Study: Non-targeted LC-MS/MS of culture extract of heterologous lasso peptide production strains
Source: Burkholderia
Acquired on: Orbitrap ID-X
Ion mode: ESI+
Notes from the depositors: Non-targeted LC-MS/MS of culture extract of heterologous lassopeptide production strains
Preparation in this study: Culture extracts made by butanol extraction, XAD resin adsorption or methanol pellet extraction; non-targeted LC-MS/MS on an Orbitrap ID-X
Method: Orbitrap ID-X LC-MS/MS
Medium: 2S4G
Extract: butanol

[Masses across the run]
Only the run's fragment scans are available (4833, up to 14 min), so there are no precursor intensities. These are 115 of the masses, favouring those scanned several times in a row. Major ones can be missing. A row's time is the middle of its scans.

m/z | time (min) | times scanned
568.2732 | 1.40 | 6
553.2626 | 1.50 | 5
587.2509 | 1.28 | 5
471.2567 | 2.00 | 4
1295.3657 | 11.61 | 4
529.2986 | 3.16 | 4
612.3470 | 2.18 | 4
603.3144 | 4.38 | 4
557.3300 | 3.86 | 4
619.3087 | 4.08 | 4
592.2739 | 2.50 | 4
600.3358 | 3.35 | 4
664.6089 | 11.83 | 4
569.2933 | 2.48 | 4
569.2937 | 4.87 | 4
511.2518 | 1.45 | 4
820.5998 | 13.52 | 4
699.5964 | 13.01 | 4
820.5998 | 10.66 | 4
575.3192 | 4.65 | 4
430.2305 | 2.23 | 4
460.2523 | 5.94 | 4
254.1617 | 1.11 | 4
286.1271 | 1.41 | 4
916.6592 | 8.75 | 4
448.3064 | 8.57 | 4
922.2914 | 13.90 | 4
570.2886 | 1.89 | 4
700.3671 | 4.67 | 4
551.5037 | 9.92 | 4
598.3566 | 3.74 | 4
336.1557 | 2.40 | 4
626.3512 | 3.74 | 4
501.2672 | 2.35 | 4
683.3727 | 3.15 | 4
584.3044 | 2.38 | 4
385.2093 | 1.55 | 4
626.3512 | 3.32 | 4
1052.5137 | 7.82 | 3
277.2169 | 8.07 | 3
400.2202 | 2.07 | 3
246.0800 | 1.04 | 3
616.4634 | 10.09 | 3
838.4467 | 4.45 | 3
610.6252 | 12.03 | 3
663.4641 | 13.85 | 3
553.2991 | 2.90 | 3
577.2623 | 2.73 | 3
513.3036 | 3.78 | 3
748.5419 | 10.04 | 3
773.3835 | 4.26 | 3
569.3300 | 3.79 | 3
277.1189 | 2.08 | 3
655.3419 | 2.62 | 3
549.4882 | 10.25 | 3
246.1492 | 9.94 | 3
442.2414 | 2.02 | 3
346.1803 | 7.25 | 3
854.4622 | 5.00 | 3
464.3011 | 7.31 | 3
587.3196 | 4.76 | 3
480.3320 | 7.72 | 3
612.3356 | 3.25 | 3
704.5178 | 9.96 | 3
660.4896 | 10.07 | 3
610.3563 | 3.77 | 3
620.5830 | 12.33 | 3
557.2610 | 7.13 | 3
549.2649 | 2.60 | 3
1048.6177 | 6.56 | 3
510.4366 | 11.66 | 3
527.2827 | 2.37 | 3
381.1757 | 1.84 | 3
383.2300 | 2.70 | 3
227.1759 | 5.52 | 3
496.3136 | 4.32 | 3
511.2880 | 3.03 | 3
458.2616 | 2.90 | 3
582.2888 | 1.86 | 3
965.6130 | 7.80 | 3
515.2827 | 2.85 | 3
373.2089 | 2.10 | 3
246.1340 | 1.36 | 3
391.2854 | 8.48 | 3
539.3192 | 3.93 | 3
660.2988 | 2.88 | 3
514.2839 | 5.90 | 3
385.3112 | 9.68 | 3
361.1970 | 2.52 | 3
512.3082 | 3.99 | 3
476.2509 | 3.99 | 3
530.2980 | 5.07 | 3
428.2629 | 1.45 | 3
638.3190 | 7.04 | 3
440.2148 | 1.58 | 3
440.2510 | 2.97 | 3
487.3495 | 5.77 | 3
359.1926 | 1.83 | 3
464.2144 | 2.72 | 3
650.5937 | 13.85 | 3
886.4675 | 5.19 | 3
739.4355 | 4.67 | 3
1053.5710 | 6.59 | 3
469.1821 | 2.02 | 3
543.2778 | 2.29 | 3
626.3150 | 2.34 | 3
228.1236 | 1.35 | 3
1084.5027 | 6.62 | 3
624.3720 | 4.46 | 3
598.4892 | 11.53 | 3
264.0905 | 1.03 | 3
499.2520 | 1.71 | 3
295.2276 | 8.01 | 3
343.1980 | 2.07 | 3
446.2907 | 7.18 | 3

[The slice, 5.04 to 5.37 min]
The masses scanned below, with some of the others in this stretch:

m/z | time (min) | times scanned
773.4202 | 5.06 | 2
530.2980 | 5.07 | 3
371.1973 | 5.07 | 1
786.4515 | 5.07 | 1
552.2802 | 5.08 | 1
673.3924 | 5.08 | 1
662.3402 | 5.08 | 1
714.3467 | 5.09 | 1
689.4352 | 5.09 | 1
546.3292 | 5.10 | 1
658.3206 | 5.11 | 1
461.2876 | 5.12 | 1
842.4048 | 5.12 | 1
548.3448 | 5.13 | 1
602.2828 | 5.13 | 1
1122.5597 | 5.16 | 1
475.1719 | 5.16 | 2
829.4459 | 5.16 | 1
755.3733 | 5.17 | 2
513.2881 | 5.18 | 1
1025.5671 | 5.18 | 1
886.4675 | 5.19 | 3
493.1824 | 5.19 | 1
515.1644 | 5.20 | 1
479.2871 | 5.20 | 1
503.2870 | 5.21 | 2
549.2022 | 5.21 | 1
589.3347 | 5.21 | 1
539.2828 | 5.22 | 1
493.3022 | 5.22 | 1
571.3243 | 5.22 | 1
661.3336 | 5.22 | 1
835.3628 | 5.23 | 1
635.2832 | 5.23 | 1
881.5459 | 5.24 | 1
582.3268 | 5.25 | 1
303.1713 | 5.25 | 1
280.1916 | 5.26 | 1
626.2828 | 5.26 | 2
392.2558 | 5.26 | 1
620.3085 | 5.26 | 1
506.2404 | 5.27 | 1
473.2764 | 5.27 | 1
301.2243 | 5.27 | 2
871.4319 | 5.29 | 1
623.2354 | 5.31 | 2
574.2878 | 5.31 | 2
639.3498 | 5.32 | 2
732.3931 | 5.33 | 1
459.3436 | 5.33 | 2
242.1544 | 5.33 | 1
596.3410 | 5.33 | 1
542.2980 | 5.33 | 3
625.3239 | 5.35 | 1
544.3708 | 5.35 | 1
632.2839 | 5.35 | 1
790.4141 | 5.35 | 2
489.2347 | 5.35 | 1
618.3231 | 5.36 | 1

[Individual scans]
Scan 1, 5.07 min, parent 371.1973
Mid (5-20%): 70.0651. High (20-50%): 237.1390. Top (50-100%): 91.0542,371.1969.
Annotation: Tentative composition C21H27N2O4+.
Assigned peaks: 371.1969 precursor | 237.1390 C16H17N2+ (loss of C5H10O4) | 91.0542 C7H7+ | 70.0651 C4H8N+

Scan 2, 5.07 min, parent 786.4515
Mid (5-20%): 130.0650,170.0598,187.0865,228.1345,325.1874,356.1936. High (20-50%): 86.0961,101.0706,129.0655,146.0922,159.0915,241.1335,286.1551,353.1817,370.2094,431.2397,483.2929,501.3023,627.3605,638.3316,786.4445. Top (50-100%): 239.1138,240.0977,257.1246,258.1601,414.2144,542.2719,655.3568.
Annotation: C38H60N9O9+; most likely C38H59N9O9 as [M+H]+. No structure assigned. Class: Carboxylic acids and derivatives.
Assigned peaks: 786.4445 precursor | 627.3605 C31H47N8O6+ (loss of C7H13NO3) | 542.2719 C26H36N7O6+ | 483.2929 C22H39N6O6+ | 286.1551 C16H20N3O2+ | 258.1601 C15H20N3O+ | 257.1246 C10H17N4O4+ | 241.1335 C15H17N2O+ | 240.0977 C10H14N3O4+ | 239.1138 C10H15N4O3+ | 228.1345 C10H18N3O3+ | 187.0865 C11H11N2O+ | 170.0598 C11H8NO+ | 159.0915 C10H11N2+ | 146.0922 C5H12N3O2+ | 130.0650 C9H8N+ | 129.0655 C5H9N2O2+ | 101.0706 C4H9N2O+ | 86.0961 C5H12N+

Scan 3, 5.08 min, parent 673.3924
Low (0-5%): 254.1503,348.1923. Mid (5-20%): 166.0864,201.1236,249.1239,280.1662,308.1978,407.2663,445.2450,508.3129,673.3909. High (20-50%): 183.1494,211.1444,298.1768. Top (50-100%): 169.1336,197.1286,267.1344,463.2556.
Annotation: C34H53N6O8+; most likely C34H52N6O8 as [M+H]+. No structure assigned.
Assigned peaks: 673.3909 precursor | 508.3129 C25H42N5O6+ (loss of C9H11NO2) | 463.2556 C23H35N4O6+ | 445.2450 C23H33N4O5+ | 407.2663 C21H35N4O4+ | 348.1923 C18H26N3O4+ | 308.1978 C16H26N3O3+ | 298.1768 C14H24N3O4+ | 280.1662 C14H22N3O3+ | 254.1503 C12H20N3O3+ | 249.1239 C13H17N2O3+ | 211.1444 C11H19N2O2+ | 201.1236 C9H17N2O3+ | 197.1286 C10H17N2O2+ | 183.1494 C10H19N2O+ | 169.1336 C9H17N2O+ | 166.0864 C9H12NO2+

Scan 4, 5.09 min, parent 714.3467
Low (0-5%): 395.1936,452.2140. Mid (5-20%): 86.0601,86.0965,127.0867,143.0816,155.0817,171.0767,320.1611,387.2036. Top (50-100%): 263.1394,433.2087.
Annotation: C34H48N7O10+; most likely C34H47N7O10 as [M+H]+. No structure assigned.
Assigned peaks: 452.2140 C20H30N5O7+ | 395.1936 C18H27N4O6+ | 387.2036 C20H27N4O4+ | 263.1394 C14H19N2O3+ | 171.0767 C7H11N2O3+ | 155.0817 C7H11N2O2+ | 143.0816 C6H11N2O2+ | 127.0867 C6H11N2O+ | 86.0965 C5H12N+ | 86.0601 C4H8NO+

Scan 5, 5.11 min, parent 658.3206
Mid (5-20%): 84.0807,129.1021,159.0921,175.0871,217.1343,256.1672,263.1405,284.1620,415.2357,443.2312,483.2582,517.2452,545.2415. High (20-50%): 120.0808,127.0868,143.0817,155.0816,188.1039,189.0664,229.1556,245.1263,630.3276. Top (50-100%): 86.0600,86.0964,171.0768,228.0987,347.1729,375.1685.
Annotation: C31H44N7O9+; most likely C31H43N7O9 as [M+H]+. No structure assigned. Class: Carboxylic acids and derivatives.
Assigned peaks: 630.3276 C30H44N7O8+ (loss of CO) | 545.2415 C30H33N4O6+ | 284.1620 C14H18N7+ | 229.1556 C11H21N2O3+ | 217.1343 C13H17N2O+ | 189.0664 C10H9N2O2+ | 188.1039 C7H14N3O3+ | 175.0871 C10H11N2O+ | 171.0768 C7H11N2O3+ | 159.0921 C10H11N2+ | 155.0816 C7H11N2O2+ | 143.0817 C6H11N2O2+ | 129.1021 C6H13N2O+ | 127.0868 C6H11N2O+ | 120.0808 C8H10N+ | 86.0964 C5H12N+ | 86.0600 C4H8NO+ | 84.0807 C5H10N+

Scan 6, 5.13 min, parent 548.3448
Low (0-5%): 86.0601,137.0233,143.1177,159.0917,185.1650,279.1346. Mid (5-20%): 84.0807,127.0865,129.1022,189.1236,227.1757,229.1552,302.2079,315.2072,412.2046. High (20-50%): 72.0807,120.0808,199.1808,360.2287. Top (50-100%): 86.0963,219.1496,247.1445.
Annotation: C28H46N5O6+; most likely C28H45N5O6 as [M+H]+. No structure assigned.
Assigned peaks: 360.2287 C20H30N3O3+ (loss of C8H16N2O3) | 315.2072 C19H27N2O2+ | 302.2079 C14H28N3O4+ | 279.1346 C14H19N2O4+ | 247.1445 C14H19N2O2+ | 229.1552 C11H21N2O3+ | 227.1757 C12H23N2O2+ | 219.1496 C13H19N2O+ | 199.1808 C11H23N2O+ | 189.1236 C8H17N2O3+ | 185.1650 C10H21N2O+ | 159.0917 C10H11N2+ | 143.1177 C7H15N2O+ | 137.0233 C7H5O3+ | 129.1022 C6H13N2O+ | 127.0865 C6H11N2O+ | 120.0808 C8H10N+ | 86.0963 C5H12N+ | 86.0601 C4H8NO+ | 84.0807 C5H10N+ | 72.0807 C4H10N+

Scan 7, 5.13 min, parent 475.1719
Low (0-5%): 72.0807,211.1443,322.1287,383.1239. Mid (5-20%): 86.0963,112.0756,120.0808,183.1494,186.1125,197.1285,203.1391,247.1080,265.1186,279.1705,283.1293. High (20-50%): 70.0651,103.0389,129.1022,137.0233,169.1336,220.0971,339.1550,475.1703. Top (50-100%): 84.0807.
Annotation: The ion is C23H27N2O9+. Another ion of the same compound would help confirm this.
Assigned peaks: 475.1703 precursor | 383.1239 C20H19N2O6+ (loss of C3H8O3) | 339.1550 C16H23N2O6+ (loss of C7H4O3) | 322.1287 C16H20NO6+ (loss of C7H7NO3) | 283.1293 C13H19N2O5+ (loss of C10H8O4) | 279.1705 C15H23N2O3+ (loss of C8H4O6) | 265.1186 C13H17N2O4+ | 247.1080 C13H15N2O3+ | 220.0971 C12H14NO3+ | 211.1443 C11H19N2O2+ | 203.1391 C9H19N2O3+ | 197.1285 C10H17N2O2+ | 186.1125 C9H16NO3+ | 183.1494 C10H19N2O+ | 169.1336 C9H17N2O+ | 137.0233 C7H5O3+ | 129.1022 C6H13N2O+ | 120.0808 C8H10N+ | 112.0756 C6H10NO+ | 103.0389 C4H7O3+ | 86.0963 C5H12N+ | 84.0807 C5H10N+ | 72.0807 C4H10N+ | 70.0651 C4H8N+

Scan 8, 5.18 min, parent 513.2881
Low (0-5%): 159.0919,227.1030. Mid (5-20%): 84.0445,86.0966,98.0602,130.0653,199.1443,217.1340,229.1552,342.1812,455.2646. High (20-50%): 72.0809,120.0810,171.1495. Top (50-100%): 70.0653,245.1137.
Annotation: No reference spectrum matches. Formula: undetermined. Low-mass fragments fit 171.1495 C9H19N2O+, 130.0653 C9H8N+, 120.0810 C8H10N+, 98.0602 C5H8NO+, 86.0966 C5H12N+, 84.0445 C4H6NO+, 72.0809 C4H10N+, 70.0653 C4H8N+. Possible markers: 120.0810 (phenylalanine immonium), 70.0653 (proline immonium).

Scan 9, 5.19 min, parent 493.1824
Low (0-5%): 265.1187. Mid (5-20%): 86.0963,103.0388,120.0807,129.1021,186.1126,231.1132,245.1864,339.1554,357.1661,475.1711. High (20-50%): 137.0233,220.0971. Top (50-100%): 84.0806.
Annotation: C23H29N2O10+; most likely C23H28N2O10 as [M+H]+. No structure assigned. Class: Benzene and substituted derivatives.
Assigned peaks: 475.1711 C23H27N2O9+ (loss of H2O) | 357.1661 C16H25N2O7+ (loss of C7H4O3) | 339.1554 C16H23N2O6+ (loss of C7H6O4) | 265.1187 C13H17N2O4+ | 231.1132 C13H15N2O2+ | 220.0971 C12H14NO3+ | 186.1126 C9H16NO3+ | 137.0233 C7H5O3+ | 129.1021 C6H13N2O+ | 120.0807 C8H10N+ | 103.0388 C4H7O3+ | 86.0963 C5H12N+ | 84.0806 C5H10N+
Chance of each structure for C23H28N2O10 [M+H]+: O=C(NCCCCC(NC(=O)c1cccc(O)c1O)C(=O)OCC(O)CO)c1cccc(O)c1O (in silico): 13% | O=C(NCCCCC(NC(=O)c1cccc(O)c1O)C(=O)OC(CO)CO)c1cccc(O)c1O (in silico): 3% | other: 84%

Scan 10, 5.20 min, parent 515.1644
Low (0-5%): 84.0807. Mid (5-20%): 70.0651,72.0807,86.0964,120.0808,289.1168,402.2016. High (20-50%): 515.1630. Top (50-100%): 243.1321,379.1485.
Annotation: Comes out with scan 9, and together they fit one molecule, C23H28N2O10, as [M+H]+ there and [M+Na]+ here. That would make the ion C23H28N2NaO10+.
Assigned peaks: 515.1630 precursor | 379.1485 C16H24N2NaO7+ (loss of C7H4O3) | 289.1168 C13H18N2NaO4+ | 243.1321 C9H20N2NaO4+ | 120.0808 C8H10N+ | 86.0964 C5H12N+ | 84.0807 C5H10N+ | 72.0807 C4H10N+ | 70.0651 C4H8N+
Chance of each structure for C23H28N2O10 [M+Na]+: O=C(NCCCCC(NC(=O)c1cccc(O)c1O)C(=O)OCC(O)CO)c1cccc(O)c1O (in silico): 17% | other: 83%

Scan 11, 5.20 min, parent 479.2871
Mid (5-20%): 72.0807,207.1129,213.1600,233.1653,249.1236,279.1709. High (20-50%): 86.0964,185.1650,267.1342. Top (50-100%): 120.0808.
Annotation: C24H39N4O6+; most likely C24H38N4O6 as [M+H]+. No structure assigned.
Assigned peaks: 279.1709 C15H23N2O3+ | 267.1342 C13H19N2O4+ | 249.1236 C13H17N2O3+ | 233.1653 C14H21N2O+ | 213.1600 C11H21N2O2+ | 207.1129 C11H15N2O2+ | 185.1650 C10H21N2O+ | 120.0808 C8H10N+ | 86.0964 C5H12N+ | 72.0807 C4H10N+

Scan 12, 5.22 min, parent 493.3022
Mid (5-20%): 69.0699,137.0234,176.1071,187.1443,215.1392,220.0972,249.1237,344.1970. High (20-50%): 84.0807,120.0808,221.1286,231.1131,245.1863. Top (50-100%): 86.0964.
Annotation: C25H41N4O6+; most likely C25H40N4O6 as [M+H]+. No structure assigned. Class: Polypeptides.
Assigned peaks: 344.1970 C19H26N3O3+ (loss of C6H15NO3) | 249.1237 C13H17N2O3+ | 245.1863 C12H25N2O3+ | 231.1131 C13H15N2O2+ | 221.1286 C12H17N2O2+ | 220.0972 C12H14NO3+ | 215.1392 C10H19N2O3+ | 187.1443 C9H19N2O2+ | 176.1071 C11H14NO+ | 137.0234 C7H5O3+ | 120.0808 C8H10N+ | 86.0964 C5H12N+ | 84.0807 C5H10N+ | 69.0699 C5H9+

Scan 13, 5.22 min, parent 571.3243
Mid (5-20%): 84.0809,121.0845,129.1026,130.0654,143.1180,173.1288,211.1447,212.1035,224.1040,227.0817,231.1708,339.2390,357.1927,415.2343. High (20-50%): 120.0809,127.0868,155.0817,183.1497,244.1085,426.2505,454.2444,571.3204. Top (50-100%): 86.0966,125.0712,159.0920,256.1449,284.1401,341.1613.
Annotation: C29H43N6O6+; most likely C29H42N6O6 as [M+H]+. No structure assigned. Class: Polypeptides.
Assigned peaks: 571.3204 precursor | 454.2444 C24H32N5O4+ (loss of C5H11NO2) | 426.2505 C23H32N5O3+ (loss of C6H11NO3) | 415.2343 C22H31N4O4+ (loss of C7H12N2O2) | 357.1927 C19H25N4O3+ | 341.1613 C18H21N4O3+ | 339.2390 C17H31N4O3+ | 284.1401 C16H18N3O2+ | 256.1449 C15H18N3O+ | 244.1085 C13H14N3O2+ | 231.1708 C11H23N2O3+ | 227.0817 C13H11N2O2+ | 212.1035 C9H14N3O3+ | 211.1447 C11H19N2O2+ | 183.1497 C10H19N2O+ | 173.1288 C8H17N2O2+ | 159.0920 C10H11N2+ | 155.0817 C7H11N2O2+ | 143.1180 C7H15N2O+ | 130.0654 C9H8N+ | 129.1026 C6H13N2O+ | 127.0868 C6H11N2O+ | 125.0712 C6H9N2O+ | 120.0809 C8H10N+ | 86.0966 C5H12N+ | 84.0809 C5H10N+

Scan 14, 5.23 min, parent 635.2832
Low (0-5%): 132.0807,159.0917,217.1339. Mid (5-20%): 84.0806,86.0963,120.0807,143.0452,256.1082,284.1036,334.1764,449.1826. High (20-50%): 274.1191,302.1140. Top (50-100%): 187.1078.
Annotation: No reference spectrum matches. Formula: undetermined. Low-mass fragments fit 143.0452 C5H7N2O3+, 120.0807 C8H10N+, 86.0963 C5H12N+, 84.0806 C5H10N+. Possible markers: 120.0807 (phenylalanine immonium).

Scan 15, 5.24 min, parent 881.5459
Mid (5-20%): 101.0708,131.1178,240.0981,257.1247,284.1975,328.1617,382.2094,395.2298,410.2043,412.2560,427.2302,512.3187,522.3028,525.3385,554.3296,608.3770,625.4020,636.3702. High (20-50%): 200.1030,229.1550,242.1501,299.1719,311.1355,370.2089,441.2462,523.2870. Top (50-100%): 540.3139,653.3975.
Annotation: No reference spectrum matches. Formula: undetermined. Low-mass fragments fit 131.1178 C6H15N2O+, 101.0708 C4H9N2O+.

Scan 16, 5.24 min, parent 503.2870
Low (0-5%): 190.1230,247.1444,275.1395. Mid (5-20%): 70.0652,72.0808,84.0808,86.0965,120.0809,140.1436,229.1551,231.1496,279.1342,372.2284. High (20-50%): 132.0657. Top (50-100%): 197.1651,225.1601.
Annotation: C26H39N4O6+; most likely C26H38N4O6 as [M+H]+. No structure assigned. Class: Carboxylic acids and derivatives.
Assigned peaks: 372.2284 C21H30N3O3+ (loss of C5H9NO3) | 279.1342 C14H19N2O4+ | 275.1395 C15H19N2O3+ | 247.1444 C14H19N2O2+ | 231.1496 C14H19N2O+ | 229.1551 C11H21N2O3+ | 225.1601 C12H21N2O2+ | 197.1651 C11H21N2O+ | 190.1230 C12H16NO+ | 140.1436 C9H18N+ | 132.0657 C5H10NO3+ | 120.0809 C8H10N+ | 86.0965 C5H12N+ | 84.0808 C5H10N+ | 72.0808 C4H10N+ | 70.0652 C4H8N+

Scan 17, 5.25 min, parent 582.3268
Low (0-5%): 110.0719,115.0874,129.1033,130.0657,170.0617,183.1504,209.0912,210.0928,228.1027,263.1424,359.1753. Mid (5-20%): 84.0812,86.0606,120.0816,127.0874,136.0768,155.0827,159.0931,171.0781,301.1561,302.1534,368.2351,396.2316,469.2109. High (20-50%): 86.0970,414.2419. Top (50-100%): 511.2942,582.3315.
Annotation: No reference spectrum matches. Formula: undetermined. Low-mass fragments fit 130.0657 C9H8N+, 86.0970 C5H12N+, 86.0606 C4H8NO+, 84.0812 C5H10N+. Possible markers: 86.0970 (leucine or isoleucine immonium), 84.0812 (lysine or pipecolate immonium).

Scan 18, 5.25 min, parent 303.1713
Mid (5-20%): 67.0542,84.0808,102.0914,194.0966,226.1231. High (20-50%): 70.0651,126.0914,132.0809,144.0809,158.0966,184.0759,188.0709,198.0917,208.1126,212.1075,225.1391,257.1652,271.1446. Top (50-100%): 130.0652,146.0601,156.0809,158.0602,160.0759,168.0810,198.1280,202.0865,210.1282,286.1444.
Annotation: C17H23N2O3+; most likely C17H22N2O3 as [M+H]+. No structure assigned.
Assigned peaks: 286.1444 C17H20NO3+ (loss of NH3) | 271.1446 C16H19N2O2+ (loss of CH4O) | 257.1652 C16H21N2O+ (loss of CH2O2) | 226.1231 C15H16NO+ (loss of C2H7NO2) | 225.1391 C15H17N2+ (loss of C2H6O3) | 212.1075 C14H14NO+ (loss of C3H9NO2) | 210.1282 C15H16N+ (loss of C2H7NO3) | 208.1126 C15H14N+ | 202.0865 C12H12NO2+ (loss of C5H11NO) | 198.1280 C14H16N+ (loss of C3H7NO3) | 198.0917 C13H12NO+ (loss of C4H11NO2) | 194.0966 C14H12N+ | 188.0709 C11H10NO2+ (loss of C6H13NO) | 184.0759 C12H10NO+ (loss of C5H13NO2) | 168.0810 C12H10N+ (loss of C5H13NO3) | 160.0759 C10H10NO+ (loss of C7H13NO2) | 158.0966 C11H12N+ (loss of C6H11NO3) | 158.0602 C10H8NO+ (loss of C7H15NO2) | 156.0809 C11H10N+ (loss of C6H13NO3) | 146.0601 C9H8NO+ (loss of C8H15NO2) | 144.0809 C10H10N+ (loss of C7H13NO3) | 132.0809 C9H10N+ (loss of C8H13NO3) | 130.0652 C9H8N+ (loss of C8H15NO3) | 126.0914 C7H12NO+ (loss of C10H11NO2) | 102.0914 C5H12NO+ | 84.0808 C5H10N+ | 70.0651 C4H8N+ | 67.0542 C5H7+

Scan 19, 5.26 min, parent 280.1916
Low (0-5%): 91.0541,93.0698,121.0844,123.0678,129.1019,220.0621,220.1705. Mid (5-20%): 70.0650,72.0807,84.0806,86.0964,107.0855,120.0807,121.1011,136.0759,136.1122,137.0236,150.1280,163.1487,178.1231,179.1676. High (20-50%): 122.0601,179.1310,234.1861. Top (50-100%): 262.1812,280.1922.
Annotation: C16H26NO3+; most likely C16H25NO3 as [M+H]+. No structure assigned.
Assigned peaks: 280.1922 precursor | 262.1812 C16H24NO2+ (loss of H2O) | 234.1861 C15H24NO+ (loss of CH2O2) | 220.1705 C14H22NO+ (loss of C2H4O2) | 179.1310 C11H17NO+• | 178.1231 C11H16NO+ (loss of C5H10O2) | 163.1487 C12H19+ (loss of C4H7NO3) | 150.1280 C10H16N+ (loss of C6H10O3) | 137.0236 C7H5O3+ (loss of C9H21N) | 136.1122 C9H14N+ (loss of C7H12O3) | 136.0759 C8H10NO+ (loss of C8H16O2) | 122.0601 C7H8NO+ (loss of C9H18O2) | 121.1011 C9H13+ (loss of C7H13NO3) | 120.0807 C8H10N+ (loss of C8H16O3) | 107.0855 C8H11+ (loss of C8H15NO3) | 93.0698 C7H9+ (loss of C9H17NO3) | 91.0541 C7H7+ (loss of C9H19NO3) | 86.0964 C5H12N+ (loss of C11H14O3) | 84.0806 C5H10N+ (loss of C11H16O3) | 72.0807 C4H10N+ | 70.0650 C4H8N+

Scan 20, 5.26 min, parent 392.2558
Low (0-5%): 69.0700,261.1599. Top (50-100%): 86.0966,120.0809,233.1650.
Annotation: [M+H]+ of C21H33N3O4; a weak lead is Phe-Leu-Ile, CCC(C)C(NC(=O)C(CC(C)C)NC(=O)C(N)Cc1ccccc1)C(=O)O or something close to it. Class: Polypeptides.
Assigned peaks: 261.1599 C15H21N2O2+ (loss of C6H13NO2) | 233.1650 C14H21N2O+ (loss of C7H13NO3) | 120.0809 C8H10N+ | 86.0966 C5H12N+ | 69.0700 C5H9+

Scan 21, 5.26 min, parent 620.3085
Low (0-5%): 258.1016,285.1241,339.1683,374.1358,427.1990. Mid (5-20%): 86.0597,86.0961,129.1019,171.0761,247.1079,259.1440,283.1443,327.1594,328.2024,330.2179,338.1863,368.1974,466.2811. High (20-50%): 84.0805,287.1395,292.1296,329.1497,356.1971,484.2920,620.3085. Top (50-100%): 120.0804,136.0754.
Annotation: C33H42N5O7+; most likely C33H41N5O7 as [M+H]+. No structure assigned.
Assigned peaks: 620.3085 precursor | 484.2920 C26H38N5O4+ (loss of C7H4O3) | 374.1358 C18H20N3O6+ | 368.1974 C21H26N3O3+ | 356.1971 C20H26N3O3+ | 338.1863 C20H24N3O2+ | 330.2179 C19H28N3O2+ | 329.1497 C18H21N2O4+ | 328.2024 C19H26N3O2+ | 292.1296 C14H18N3O4+ | 287.1395 C16H19N2O3+ | 285.1241 C16H17N2O3+ | 283.1443 C17H19N2O2+ | 259.1440 C15H19N2O2+ | 258.1016 C17H12N3+ | 247.1079 C13H15N2O3+ | 171.0761 C7H11N2O3+ | 136.0754 C8H10NO+ | 129.1019 C6H13N2O+ | 120.0804 C8H10N+ | 86.0961 C5H12N+ | 86.0597 C4H8NO+ | 84.0805 C5H10N+

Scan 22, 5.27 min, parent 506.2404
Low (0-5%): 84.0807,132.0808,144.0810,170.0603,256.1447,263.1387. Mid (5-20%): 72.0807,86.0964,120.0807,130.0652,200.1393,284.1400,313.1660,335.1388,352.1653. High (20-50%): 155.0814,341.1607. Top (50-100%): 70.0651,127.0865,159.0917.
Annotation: C27H32N5O5+; most likely C27H31N5O5 as [M+H]+. No structure assigned.
Assigned peaks: 352.1653 C20H22N3O3+ (loss of C7H10N2O2) | 341.1607 C18H21N4O3+ (loss of C9H11NO2) | 335.1388 C20H19N2O3+ (loss of C7H13N3O2) | 313.1660 C17H21N4O2+ (loss of C10H11NO3) | 284.1400 C16H18N3O2+ | 263.1387 C14H19N2O3+ | 256.1447 C15H18N3O+ | 200.1393 C9H18N3O2+ | 170.0603 C11H8NO+ | 159.0917 C10H11N2+ | 155.0814 C7H11N2O2+ | 144.0810 C10H10N+ | 132.0808 C9H10N+ | 130.0652 C9H8N+ | 127.0865 C6H11N2O+ | 120.0807 C8H10N+ | 86.0964 C5H12N+ | 84.0807 C5H10N+ | 72.0807 C4H10N+ | 70.0651 C4H8N+
Chance of each structure for C27H31N5O5 [M+H]+: NCC(=O)N1CCCC1C(=O)NC(Cc1c[nH]c2ccccc12)C(=O)NC(Cc1ccccc1)C(=O)O (in silico): 19% | other: 81%

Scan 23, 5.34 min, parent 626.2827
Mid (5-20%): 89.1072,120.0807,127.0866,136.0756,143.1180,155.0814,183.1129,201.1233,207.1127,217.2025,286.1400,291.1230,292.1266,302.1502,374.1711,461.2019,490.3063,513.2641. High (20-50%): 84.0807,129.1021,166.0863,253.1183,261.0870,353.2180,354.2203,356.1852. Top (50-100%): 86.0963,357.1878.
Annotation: C31H40N5O9+; most likely C31H39N5O9 as [M+H]+. No structure assigned.
Assigned peaks: 490.3063 C30H40N3O3+ (loss of CN2O6) | 461.2019 C22H29N4O7+ (loss of C9H11NO2) | 374.1711 C19H24N3O5+ | 357.1878 C13H29N2O9+ | 356.1852 C21H26NO4+ | 354.2203 C23H30O3+• | 302.1502 C16H20N3O3+ | 286.1400 C12H20N3O5+ | 261.0870 C13H13N2O4+ | 253.1183 C12H17N2O4+ | 217.2025 C10H25N4O+ | 207.1127 C11H15N2O2+ | 201.1233 C9H17N2O3+ | 183.1129 C9H15N2O2+ | 166.0863 C9H12NO2+ | 155.0814 C7H11N2O2+ | 143.1180 C7H15N2O+ | 136.0756 C8H10NO+ | 129.1021 C6H13N2O+ | 127.0866 C6H11N2O+ | 120.0807 C8H10N+ | 89.1072 C4H13N2+ | 86.0963 C5H12N+ | 84.0807 C5H10N+

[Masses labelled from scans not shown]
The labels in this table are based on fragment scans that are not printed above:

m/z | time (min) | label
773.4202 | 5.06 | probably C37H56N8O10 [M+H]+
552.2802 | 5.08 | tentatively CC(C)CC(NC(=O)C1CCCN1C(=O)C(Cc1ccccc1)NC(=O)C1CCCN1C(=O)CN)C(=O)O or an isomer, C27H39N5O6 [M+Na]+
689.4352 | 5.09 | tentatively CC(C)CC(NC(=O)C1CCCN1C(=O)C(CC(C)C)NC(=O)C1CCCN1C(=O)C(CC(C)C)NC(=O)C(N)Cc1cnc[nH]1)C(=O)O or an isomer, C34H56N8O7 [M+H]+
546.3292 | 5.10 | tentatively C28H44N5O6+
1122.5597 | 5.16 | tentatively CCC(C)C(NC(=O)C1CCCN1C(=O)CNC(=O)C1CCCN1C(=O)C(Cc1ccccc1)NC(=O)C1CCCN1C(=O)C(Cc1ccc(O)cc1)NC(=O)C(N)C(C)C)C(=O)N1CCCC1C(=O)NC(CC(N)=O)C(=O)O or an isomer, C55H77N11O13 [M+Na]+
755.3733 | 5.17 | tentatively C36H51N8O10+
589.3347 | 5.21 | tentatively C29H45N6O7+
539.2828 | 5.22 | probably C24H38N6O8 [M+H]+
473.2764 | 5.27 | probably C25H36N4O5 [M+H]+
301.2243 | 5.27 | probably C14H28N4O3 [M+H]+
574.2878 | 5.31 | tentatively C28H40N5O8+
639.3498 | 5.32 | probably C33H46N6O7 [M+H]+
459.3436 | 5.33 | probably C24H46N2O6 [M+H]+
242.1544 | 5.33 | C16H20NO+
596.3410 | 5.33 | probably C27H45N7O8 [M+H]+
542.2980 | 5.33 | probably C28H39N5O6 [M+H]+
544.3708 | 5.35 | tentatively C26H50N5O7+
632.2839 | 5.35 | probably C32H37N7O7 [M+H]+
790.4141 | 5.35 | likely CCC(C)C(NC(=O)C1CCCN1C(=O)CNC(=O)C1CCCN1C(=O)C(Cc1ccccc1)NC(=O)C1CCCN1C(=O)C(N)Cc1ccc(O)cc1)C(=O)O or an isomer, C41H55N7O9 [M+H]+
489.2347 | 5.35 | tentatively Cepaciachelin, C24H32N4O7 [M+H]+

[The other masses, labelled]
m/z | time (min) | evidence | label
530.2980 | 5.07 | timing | probably [M+H]+ of the molecule that gives 552.2802 (C27H39N5O6)
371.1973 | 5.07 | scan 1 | tentatively C21H27N2O4+
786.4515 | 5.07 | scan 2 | probably C38H59N9O9 [M+H]+
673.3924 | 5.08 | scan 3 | probably C34H52N6O8 [M+H]+
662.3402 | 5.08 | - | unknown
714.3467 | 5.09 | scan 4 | probably C34H47N7O10 [M+H]+
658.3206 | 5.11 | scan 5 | probably C31H43N7O9 [M+H]+
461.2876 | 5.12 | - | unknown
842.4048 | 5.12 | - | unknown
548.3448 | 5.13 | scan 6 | probably C28H45N5O6 [M+H]+
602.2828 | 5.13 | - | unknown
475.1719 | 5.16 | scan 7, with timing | probably [M+H-H2O]+ of the molecule that gives 493.1824 (C23H28N2O10)
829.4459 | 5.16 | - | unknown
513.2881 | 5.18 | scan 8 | unknown
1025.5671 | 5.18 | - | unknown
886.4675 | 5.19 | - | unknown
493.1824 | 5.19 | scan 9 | probably C23H28N2O10 [M+H]+
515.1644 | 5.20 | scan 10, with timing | probably [M+Na]+ of the molecule that gives 493.1824 (C23H28N2O10)
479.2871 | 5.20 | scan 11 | probably C24H38N4O6 [M+H]+
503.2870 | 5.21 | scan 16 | probably C26H38N4O6 [M+H]+
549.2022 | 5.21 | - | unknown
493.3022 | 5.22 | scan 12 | probably C25H40N4O6 [M+H]+
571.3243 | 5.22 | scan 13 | probably C29H42N6O6 [M+H]+
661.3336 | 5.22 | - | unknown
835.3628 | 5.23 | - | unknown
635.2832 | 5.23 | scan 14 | unknown
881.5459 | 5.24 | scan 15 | unknown
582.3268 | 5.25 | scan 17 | unknown
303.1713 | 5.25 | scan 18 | probably C17H22N2O3 [M+H]+
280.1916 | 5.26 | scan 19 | probably C16H25NO3 [M+H]+
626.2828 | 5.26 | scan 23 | probably C31H39N5O9 [M+H]+
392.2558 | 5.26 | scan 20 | tentatively Phe-Leu-Ile or an isomer, C21H33N3O4 [M+H]+
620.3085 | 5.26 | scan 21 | probably C33H41N5O7 [M+H]+
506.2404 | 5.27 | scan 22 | probably C27H31N5O5 [M+H]+
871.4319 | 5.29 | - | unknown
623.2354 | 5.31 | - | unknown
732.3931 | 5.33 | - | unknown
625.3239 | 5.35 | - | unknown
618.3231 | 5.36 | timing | probably [M+Na]+ of the molecule that gives 596.3410 (C27H45N7O8)

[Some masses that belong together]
- At 5.08 min, 2 masses probably come from one molecule, tentatively CC(C)CC(NC(=O)C1CCCN1C(=O)C(Cc1ccccc1)NC(=O)C1CCCN1C(=O)CN)C(=O)O or an isomer (C27H39N5O6): 552.2802 [M+Na]+ and 530.2980 [M+H]+.
- At 5.19 min, 3 masses probably come from one molecule, C23H28N2O10: 493.1824 [M+H]+, 515.1644 [M+Na]+ and 475.1719 [M+H-H2O]+.
- At 5.33 min, 2 masses probably come from one molecule, C27H45N7O8: 596.3410 [M+H]+ and 618.3231 [M+Na]+.